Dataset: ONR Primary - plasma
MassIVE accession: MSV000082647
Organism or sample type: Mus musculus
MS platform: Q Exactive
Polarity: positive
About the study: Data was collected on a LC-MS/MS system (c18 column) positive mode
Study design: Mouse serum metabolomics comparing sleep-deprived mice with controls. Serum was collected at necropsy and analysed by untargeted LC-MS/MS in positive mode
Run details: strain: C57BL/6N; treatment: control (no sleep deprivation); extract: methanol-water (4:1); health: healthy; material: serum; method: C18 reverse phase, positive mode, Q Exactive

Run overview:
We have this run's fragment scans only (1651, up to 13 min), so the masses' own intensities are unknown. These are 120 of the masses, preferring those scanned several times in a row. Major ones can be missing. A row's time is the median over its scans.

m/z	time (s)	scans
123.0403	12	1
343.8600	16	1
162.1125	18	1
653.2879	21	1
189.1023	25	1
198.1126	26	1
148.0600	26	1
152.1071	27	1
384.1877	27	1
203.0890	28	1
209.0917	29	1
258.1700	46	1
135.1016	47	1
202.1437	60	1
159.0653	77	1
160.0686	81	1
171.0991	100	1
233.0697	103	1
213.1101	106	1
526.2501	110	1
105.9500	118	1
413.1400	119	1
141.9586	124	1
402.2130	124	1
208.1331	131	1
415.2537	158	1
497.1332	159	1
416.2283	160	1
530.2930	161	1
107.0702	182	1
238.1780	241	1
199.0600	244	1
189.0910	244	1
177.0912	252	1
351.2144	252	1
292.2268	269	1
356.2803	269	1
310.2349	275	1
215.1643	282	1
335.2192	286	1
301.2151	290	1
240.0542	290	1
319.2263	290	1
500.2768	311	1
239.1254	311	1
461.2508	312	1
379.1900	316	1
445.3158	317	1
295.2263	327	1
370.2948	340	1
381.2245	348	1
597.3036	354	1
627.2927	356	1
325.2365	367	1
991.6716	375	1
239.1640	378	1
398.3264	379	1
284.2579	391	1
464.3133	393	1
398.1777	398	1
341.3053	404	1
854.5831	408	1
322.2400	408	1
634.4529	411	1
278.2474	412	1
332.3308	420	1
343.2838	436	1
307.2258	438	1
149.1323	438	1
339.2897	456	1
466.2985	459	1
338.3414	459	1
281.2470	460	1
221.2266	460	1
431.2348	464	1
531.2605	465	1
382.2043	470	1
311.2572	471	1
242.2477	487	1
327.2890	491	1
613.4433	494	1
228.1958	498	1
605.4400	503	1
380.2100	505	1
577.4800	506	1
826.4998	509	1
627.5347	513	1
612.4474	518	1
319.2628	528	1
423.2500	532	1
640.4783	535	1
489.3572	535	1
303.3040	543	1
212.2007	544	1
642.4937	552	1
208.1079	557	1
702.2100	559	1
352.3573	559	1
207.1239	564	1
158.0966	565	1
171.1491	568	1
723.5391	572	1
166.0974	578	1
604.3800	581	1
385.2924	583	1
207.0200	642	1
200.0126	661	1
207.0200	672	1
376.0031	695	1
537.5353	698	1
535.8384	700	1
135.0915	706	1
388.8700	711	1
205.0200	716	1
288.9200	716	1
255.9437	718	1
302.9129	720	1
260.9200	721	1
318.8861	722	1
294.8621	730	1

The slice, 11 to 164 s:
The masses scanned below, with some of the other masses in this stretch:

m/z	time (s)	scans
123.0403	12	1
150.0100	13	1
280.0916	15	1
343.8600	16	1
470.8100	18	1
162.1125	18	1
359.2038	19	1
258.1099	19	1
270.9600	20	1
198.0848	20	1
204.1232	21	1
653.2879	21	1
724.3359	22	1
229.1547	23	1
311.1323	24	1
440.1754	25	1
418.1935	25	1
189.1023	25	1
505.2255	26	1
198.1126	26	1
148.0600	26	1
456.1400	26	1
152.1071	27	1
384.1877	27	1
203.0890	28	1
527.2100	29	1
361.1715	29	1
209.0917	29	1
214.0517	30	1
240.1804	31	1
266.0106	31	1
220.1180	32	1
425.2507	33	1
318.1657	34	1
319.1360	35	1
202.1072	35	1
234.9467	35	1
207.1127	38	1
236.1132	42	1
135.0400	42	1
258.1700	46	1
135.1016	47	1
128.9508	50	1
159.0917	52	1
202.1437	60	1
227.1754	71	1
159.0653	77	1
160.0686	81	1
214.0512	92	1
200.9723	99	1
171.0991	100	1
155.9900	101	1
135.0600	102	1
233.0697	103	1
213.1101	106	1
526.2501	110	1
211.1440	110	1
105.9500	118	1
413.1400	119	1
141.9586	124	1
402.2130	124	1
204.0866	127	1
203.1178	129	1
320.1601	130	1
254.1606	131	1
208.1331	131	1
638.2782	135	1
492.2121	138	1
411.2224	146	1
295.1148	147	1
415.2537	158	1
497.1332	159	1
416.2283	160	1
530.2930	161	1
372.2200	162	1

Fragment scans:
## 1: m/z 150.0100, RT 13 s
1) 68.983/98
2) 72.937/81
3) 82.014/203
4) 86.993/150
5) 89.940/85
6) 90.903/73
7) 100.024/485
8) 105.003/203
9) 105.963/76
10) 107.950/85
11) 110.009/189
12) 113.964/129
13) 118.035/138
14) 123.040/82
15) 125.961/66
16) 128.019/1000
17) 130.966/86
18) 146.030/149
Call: Reads as inorganic or metal-containing ion. This scan alone may not settle the call. Confidence 0.78.

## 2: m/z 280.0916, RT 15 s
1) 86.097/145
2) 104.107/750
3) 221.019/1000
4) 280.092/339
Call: C8H20NO6P, seen as [M+Na]+; assigned to Glycero-3-phosphocholine, C[N+](C)(C)CCOP(=O)([O-])OCC(O)CO. Confidence 0.98. Class: Glycerophospholipids.
Candidates for C8H20NO6P [M+Na]+, with the chance of each:
- Glycero-3-phosphocholine, C[N+](C)(C)CCOP(=O)([O-])OCC(O)CO (0.98)
- other (0.02)

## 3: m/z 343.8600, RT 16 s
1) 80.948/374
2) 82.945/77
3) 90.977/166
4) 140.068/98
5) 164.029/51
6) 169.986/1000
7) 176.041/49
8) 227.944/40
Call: Reads as inorganic or metal-containing ion. Confidence 0.80.

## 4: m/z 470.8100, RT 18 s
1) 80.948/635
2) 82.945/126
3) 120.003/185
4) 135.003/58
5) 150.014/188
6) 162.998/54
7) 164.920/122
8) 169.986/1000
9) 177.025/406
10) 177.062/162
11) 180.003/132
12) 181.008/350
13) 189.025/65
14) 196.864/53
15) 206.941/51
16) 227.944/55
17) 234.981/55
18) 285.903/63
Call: Reads as inorganic or metal-containing ion. This scan alone may not settle the call. Confidence 0.78.

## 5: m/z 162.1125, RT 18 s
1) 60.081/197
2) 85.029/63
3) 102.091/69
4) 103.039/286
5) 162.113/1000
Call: Ion formula C7H16NO3+; adduct and structure open. Confidence 1.00.

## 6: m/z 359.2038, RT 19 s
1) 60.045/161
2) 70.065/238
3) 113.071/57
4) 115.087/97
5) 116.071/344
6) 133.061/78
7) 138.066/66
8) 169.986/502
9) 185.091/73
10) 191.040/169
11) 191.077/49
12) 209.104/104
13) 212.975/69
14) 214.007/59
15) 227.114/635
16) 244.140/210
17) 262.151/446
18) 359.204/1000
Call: C14H27N6O5+; most likely C14H26N6O5 as [M+H]+. No structure assigned. Confidence 0.97. Class: Polypeptides.
Candidates for C14H26N6O5 [M+H]+, with the chance of each:
- Ser-Arg-Pro, NC(N)=NCCCC(NC(=O)C(N)CO)C(=O)N1CCCC1C(=O)O (0.48)
- other (0.52)

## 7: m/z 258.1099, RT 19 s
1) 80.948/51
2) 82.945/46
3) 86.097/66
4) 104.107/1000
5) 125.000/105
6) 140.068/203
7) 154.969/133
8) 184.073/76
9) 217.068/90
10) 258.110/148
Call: Appears at about the same time as scan 2, and the two masses fit one molecule, C8H20NO6P, as [M+Na]+ there and [M+H]+ here. The ion is then C8H21NO6P+.

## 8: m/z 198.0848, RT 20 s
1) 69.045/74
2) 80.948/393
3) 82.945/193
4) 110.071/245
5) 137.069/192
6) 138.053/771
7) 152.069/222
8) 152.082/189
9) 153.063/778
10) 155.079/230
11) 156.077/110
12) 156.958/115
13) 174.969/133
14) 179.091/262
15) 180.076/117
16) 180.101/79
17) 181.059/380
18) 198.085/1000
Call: C6H13N3O3, seen as [M+Na]+; assigned to Citrulline, NC(=O)NCCCC(N)C(=O)O. Confidence 0.91. Class: Carboxylic acids and derivatives.
Candidates for C6H13N3O3 [M+Na]+, with the chance of each:
- Citrulline, NC(=O)NCCCC(N)C(=O)O (0.91)
- other (0.09)

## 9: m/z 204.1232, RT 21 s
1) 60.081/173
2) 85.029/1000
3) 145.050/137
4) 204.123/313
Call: Ion formula C9H18NO4+; adduct and structure open. Confidence 1.00.

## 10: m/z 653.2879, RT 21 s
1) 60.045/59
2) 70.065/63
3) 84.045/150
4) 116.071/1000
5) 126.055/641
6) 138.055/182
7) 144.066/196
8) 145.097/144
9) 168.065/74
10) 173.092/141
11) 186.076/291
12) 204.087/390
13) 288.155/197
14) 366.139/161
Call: C26H45N4O15+; most likely C26H44N4O15 as [M+H]+. No structure assigned. Confidence 0.97. Class: Polypeptides.
Candidates for C26H44N4O15 [M+H]+, with the chance of each:
- CC(=O)NC1C(OC(C)C(N)C(=O)NC(C)C(=O)N2CCCC2C(=O)O)OC(CO)C(O)C1OC1OC(CO)C(O)C(O)C1O (in silico) (0.18)
- other (0.82)

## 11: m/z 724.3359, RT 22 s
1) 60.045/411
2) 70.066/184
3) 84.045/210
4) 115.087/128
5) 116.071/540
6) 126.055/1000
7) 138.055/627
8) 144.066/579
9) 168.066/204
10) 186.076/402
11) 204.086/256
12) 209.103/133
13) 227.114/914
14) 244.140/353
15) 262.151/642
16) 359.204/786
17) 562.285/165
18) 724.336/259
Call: C28H50N7O15+; most likely C28H49N7O15 as [M+H]+. No structure assigned. Confidence 0.94.

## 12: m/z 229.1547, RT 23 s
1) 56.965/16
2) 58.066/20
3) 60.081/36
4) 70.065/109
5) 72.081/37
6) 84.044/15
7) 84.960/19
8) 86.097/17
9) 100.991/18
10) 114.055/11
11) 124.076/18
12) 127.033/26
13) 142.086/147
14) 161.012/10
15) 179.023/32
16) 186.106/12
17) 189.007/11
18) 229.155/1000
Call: Ion formula C11H21N2O3+; adduct and structure open. Confidence 1.00. Class: Carboxylic acids and derivatives.
Candidates for C11H20N2O3 [M]+, with the chance of each:
- Tmap, CC(C(=O)N1CCCC1C(=O)[O-])[N+](C)(C)C (0.27)
- other (0.73)

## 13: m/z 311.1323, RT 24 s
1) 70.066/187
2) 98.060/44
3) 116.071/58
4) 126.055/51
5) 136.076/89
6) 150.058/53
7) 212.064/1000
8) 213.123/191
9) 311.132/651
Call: C11H20N4NaO5+; most likely C11H20N4O5 as [M+Na]+. No structure assigned. Confidence 0.97.

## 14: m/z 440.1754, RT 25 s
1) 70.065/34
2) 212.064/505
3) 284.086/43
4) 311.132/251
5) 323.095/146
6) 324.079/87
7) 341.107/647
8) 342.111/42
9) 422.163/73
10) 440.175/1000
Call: C16H27N5NaO8+; most likely C16H27N5O8 as [M+Na]+. No structure assigned. Confidence 1.00.
Candidates for C16H27N5O8 [M+Na]+, with the chance of each:
- CC(C)C(NC(=O)CNC(=O)C(CC(N)=O)NC(=O)CCC(N)C(=O)O)C(=O)O (in silico) (0.11)
- other (0.89)

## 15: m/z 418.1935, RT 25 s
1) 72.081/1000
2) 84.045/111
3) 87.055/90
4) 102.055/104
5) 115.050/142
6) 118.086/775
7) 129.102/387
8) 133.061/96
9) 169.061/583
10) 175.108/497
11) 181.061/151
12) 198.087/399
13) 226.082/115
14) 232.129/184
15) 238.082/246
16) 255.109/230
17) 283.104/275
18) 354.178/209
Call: Appears at about the same time as scan 14, and the two masses fit one molecule, C16H27N5O8, as [M+Na]+ there and [M+H]+ here. So this ion is probably C16H28N5O8+.
Candidates for C16H27N5O8 [M+H]+, with the chance of each:
- CC(C)C(NC(=O)CNC(=O)CNC(=O)CNC(=O)C(N)CCC(=O)O)C(=O)O (in silico) (0.21)
- other (0.79)

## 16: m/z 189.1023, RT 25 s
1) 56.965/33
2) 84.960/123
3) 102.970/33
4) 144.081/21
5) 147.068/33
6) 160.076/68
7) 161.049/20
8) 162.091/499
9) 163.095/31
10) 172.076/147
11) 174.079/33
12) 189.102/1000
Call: Ion formula C11H13N2O+; adduct and structure open. Confidence 0.98.

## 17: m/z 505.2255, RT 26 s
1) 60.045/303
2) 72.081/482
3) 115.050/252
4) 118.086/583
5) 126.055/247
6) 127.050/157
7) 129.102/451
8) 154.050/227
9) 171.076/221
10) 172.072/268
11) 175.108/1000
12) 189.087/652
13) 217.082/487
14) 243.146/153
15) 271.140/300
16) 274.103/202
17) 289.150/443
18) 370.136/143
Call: C19H33N6O10+; most likely C19H32N6O10 as [M+H]+. No structure assigned. Confidence 0.92.
Candidates for C19H32N6O10 [M+H]+, with the chance of each:
- CC(C)C(NC(=O)CNC(=O)CNC(=O)CNC(=O)C(CCC(=O)O)NC(=O)C(N)CO)C(=O)O (in silico) (0.19)
- other (0.81)

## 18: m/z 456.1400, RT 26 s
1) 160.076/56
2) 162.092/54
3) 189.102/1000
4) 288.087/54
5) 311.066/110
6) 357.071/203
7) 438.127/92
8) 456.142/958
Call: Formula C21H16F3N7O2 ([M+H]+), rings plus double bonds: 16. No structure assigned.

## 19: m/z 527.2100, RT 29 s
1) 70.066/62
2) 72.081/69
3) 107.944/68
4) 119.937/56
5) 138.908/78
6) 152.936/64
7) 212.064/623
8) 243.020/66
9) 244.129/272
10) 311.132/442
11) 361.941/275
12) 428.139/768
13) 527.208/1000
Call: C19H32N6NaO10+; most likely C19H32N6O10 as [M+Na]+. No structure assigned. Confidence 0.91.

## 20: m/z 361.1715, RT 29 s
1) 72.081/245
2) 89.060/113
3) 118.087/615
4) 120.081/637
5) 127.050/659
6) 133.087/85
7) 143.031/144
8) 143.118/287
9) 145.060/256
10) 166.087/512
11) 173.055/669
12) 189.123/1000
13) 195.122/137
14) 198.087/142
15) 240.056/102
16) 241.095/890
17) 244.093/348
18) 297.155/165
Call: C14H25N4O7+; most likely C14H24N4O7 as [M+H]+. No structure assigned. Confidence 0.97.
Candidates for C14H24N4O7 [M+H]+, with the chance of each:
- CC(NC(=O)C(CC(=O)O)NC(=O)CN)C(=O)NC(C(=O)O)C(C)C (in silico) (0.19)
- other (0.81)

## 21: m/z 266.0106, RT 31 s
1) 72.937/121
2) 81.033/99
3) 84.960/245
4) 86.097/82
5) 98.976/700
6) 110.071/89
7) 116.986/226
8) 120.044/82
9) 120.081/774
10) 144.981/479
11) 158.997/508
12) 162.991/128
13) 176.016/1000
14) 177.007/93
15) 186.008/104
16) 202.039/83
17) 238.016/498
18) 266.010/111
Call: Losses from the precursor: CO to 238.016. Fragments with one fitting formula: 81.033 C5H5O+.

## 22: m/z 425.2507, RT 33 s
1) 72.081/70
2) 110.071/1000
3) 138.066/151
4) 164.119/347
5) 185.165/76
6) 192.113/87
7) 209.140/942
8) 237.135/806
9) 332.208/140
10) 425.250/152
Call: C19H33N6O5+; most likely C19H32N6O5 as [M+H]+. No structure assigned. Confidence 0.99.
Candidates for C19H32N6O5 [M+H]+, with the chance of each:
- CC(C)CC(NC(=O)C(NC(=O)C(N)Cc1cnc[nH]1)C(C)C)C(=O)NCC(=O)O (in silico) (0.14)
- CCC(C)C(NC(=O)C(NC(=O)C(N)Cc1cnc[nH]1)C(C)C)C(=O)NCC(=O)O (in silico) (0.05)
- other (0.81)

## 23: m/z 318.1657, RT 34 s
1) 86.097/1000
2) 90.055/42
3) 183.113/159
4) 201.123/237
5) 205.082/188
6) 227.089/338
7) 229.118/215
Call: C13H24N3O6+; most likely C13H23N3O6 as [M+H]+. No structure assigned. Confidence 0.96. Class: Polypeptides.
Candidates for C13H23N3O6 [M+H]+, with the chance of each:
- Ile-Asp-Ala, CCC(C)C(N)C(=O)NC(CC(=O)O)C(=O)NC(C)C(=O)O (0.43)
- Leu-Asp-Ala, CC(C)CC(N)C(=O)NC(CC(=O)O)C(=O)NC(C)C(=O)O (0.09)
- other (0.48)

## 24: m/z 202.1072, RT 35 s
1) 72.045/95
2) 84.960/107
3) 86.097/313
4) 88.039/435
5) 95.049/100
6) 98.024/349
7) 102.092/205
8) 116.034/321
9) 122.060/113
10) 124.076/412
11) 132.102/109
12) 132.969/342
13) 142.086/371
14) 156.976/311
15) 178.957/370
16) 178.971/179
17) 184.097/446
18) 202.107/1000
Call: Ion formula C9H16NO4+; adduct and structure open. Confidence 1.00.

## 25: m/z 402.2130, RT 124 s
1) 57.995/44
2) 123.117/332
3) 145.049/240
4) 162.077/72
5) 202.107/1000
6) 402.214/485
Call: C19H32NO8+; most likely C19H31NO8 as [M+H]+. No structure assigned. Confidence 0.88. Class: Carboxylic acids and derivatives. This scan alone may not settle the call.
Candidates for C19H31NO8 [M+H]+, with the chance of each:
- CC1(C)CC(OC(=O)CCC(=O)O)CC(C)(C)N1CCOC(=O)CCC(=O)O (in silico) (0.18)
- other (0.82)

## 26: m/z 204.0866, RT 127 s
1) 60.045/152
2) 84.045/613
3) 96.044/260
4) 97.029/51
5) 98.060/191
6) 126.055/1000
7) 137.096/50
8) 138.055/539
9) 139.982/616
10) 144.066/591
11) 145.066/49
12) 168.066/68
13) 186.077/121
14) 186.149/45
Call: Losses from the precursor: H2O to 186.077, C2H4O2 to 144.066. [M+H-H2O]+ of C8H15NO6; probably N-acetylglucosamine, CC(=O)NC1C(O)OC(CO)C(O)C1O or a near isomer. Confidence 0.76.
Candidates for C8H15NO6 [M+H-H2O]+, with the chance of each:
- N-acetylglucosamine, CC(=O)NC1C(O)OC(CO)C(O)C1O (0.44)
- N-Acetyl-D-Mannosamine, CC(=O)NC(C=O)C(O)C(O)C(O)CO (0.05)
- other (0.51)

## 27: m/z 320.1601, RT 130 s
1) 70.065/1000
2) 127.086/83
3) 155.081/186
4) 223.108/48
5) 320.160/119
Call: [M+H]+ of C16H21N3O4; probably Gly-Pro-Phe, NCC(=O)N1CCCC1C(=O)NC(Cc1ccccc1)C(=O)O or a near isomer. Confidence 0.76. Class: Polypeptides.

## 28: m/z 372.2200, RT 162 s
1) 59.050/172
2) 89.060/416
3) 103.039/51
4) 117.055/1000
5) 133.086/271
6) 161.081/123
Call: [M+NH4]+ of C15H30O9, probably COC(=O)COCCOCCOCCOCCOCCOCCO. Confidence 0.72. Class: Carboxylic acids and derivatives.
Candidates for C15H30O9 [M+NH4]+, with the chance of each:
- COC(=O)COCCOCCOCCOCCOCCOCCO (0.72)
- O=C(O)CCOCCOCCOCCOCCOCCOCCO (0.05)
- other (0.23)

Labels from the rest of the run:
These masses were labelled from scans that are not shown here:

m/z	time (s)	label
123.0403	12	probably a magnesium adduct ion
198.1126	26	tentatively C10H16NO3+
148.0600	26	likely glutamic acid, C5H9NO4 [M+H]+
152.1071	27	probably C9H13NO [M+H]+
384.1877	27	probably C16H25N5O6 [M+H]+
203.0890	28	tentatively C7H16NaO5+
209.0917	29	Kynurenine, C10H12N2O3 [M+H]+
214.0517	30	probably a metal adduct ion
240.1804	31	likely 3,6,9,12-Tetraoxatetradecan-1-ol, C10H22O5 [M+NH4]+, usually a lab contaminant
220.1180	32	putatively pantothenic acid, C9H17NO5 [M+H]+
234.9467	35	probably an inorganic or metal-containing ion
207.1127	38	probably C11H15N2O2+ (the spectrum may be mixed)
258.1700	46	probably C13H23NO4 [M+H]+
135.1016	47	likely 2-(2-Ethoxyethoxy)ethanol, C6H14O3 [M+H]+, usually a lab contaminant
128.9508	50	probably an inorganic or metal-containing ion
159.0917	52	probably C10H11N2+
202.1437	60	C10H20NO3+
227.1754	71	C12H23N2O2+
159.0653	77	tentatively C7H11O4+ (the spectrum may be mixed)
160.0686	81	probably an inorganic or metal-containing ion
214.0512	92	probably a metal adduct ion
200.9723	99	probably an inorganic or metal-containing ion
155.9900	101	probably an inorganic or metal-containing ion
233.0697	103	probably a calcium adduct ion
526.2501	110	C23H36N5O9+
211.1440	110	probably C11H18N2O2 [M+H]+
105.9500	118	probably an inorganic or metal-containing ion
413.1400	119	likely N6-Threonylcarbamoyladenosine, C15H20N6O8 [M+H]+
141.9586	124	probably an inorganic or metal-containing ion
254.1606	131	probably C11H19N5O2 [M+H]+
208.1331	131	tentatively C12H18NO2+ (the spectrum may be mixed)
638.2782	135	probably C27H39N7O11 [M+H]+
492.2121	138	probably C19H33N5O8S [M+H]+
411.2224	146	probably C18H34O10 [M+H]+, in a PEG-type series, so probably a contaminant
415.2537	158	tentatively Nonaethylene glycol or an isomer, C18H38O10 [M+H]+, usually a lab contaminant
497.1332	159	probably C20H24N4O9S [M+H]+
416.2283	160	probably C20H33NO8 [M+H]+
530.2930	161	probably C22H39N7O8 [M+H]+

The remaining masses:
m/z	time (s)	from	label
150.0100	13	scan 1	probably an inorganic or metal-containing ion
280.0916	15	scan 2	Glycero-3-phosphocholine, C8H20NO6P [M+Na]+
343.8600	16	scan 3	probably an inorganic or metal-containing ion
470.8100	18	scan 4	probably an inorganic or metal-containing ion
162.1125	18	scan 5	C7H16NO3+
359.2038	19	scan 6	probably C14H26N6O5 [M+H]+
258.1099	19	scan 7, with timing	probably [M+H]+ of the molecule that gives 280.0916 (Glycero-3-phosphocholine)
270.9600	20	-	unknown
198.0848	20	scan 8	Citrulline, C6H13N3O3 [M+Na]+
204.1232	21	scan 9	C9H18NO4+
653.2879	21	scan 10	probably C26H44N4O15 [M+H]+
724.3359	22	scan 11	probably C28H49N7O15 [M+H]+
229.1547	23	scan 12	C11H21N2O3+
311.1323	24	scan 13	probably C11H20N4O5 [M+Na]+
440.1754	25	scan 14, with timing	probably [M+Na]+ of the molecule that gives 418.1935 (C16H27N5O8)
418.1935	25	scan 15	probably C16H27N5O8 [M+H]+
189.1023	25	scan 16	C11H13N2O+
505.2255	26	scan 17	probably C19H32N6O10 [M+H]+
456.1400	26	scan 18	probably C21H16F3N7O2 [M+H]+
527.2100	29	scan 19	probably C19H32N6O10 [M+Na]+
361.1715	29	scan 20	probably C14H24N4O7 [M+H]+
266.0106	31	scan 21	unknown
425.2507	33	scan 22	probably C19H32N6O5 [M+H]+
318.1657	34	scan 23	probably C13H23N3O6 [M+H]+
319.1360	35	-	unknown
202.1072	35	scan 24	C9H16NO4+
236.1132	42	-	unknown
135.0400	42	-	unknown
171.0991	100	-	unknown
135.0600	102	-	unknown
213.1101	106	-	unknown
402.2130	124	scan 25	probably C19H31NO8 [M+H]+
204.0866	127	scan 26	likely N-acetylglucosamine or an isomer, C8H15NO6 [M+H-H2O]+
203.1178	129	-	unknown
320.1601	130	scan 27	likely Gly-Pro-Phe or an isomer, C16H21N3O4 [M+H]+
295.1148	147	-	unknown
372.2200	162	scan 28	likely COC(=O)COCCOCCOCCOCCOCCOCCO, C15H30O9 [M+NH4]+, usually a lab contaminant

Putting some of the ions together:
- At 15 s, 2 masses probably come from one molecule, Glycero-3-phosphocholine (C8H20NO6P): 280.0916 [M+Na]+ and 258.1099 [M+H]+.
- At 25 s, 2 masses probably come from one molecule, C16H27N5O8: 418.1935 [M+H]+ and 440.1754 [M+Na]+.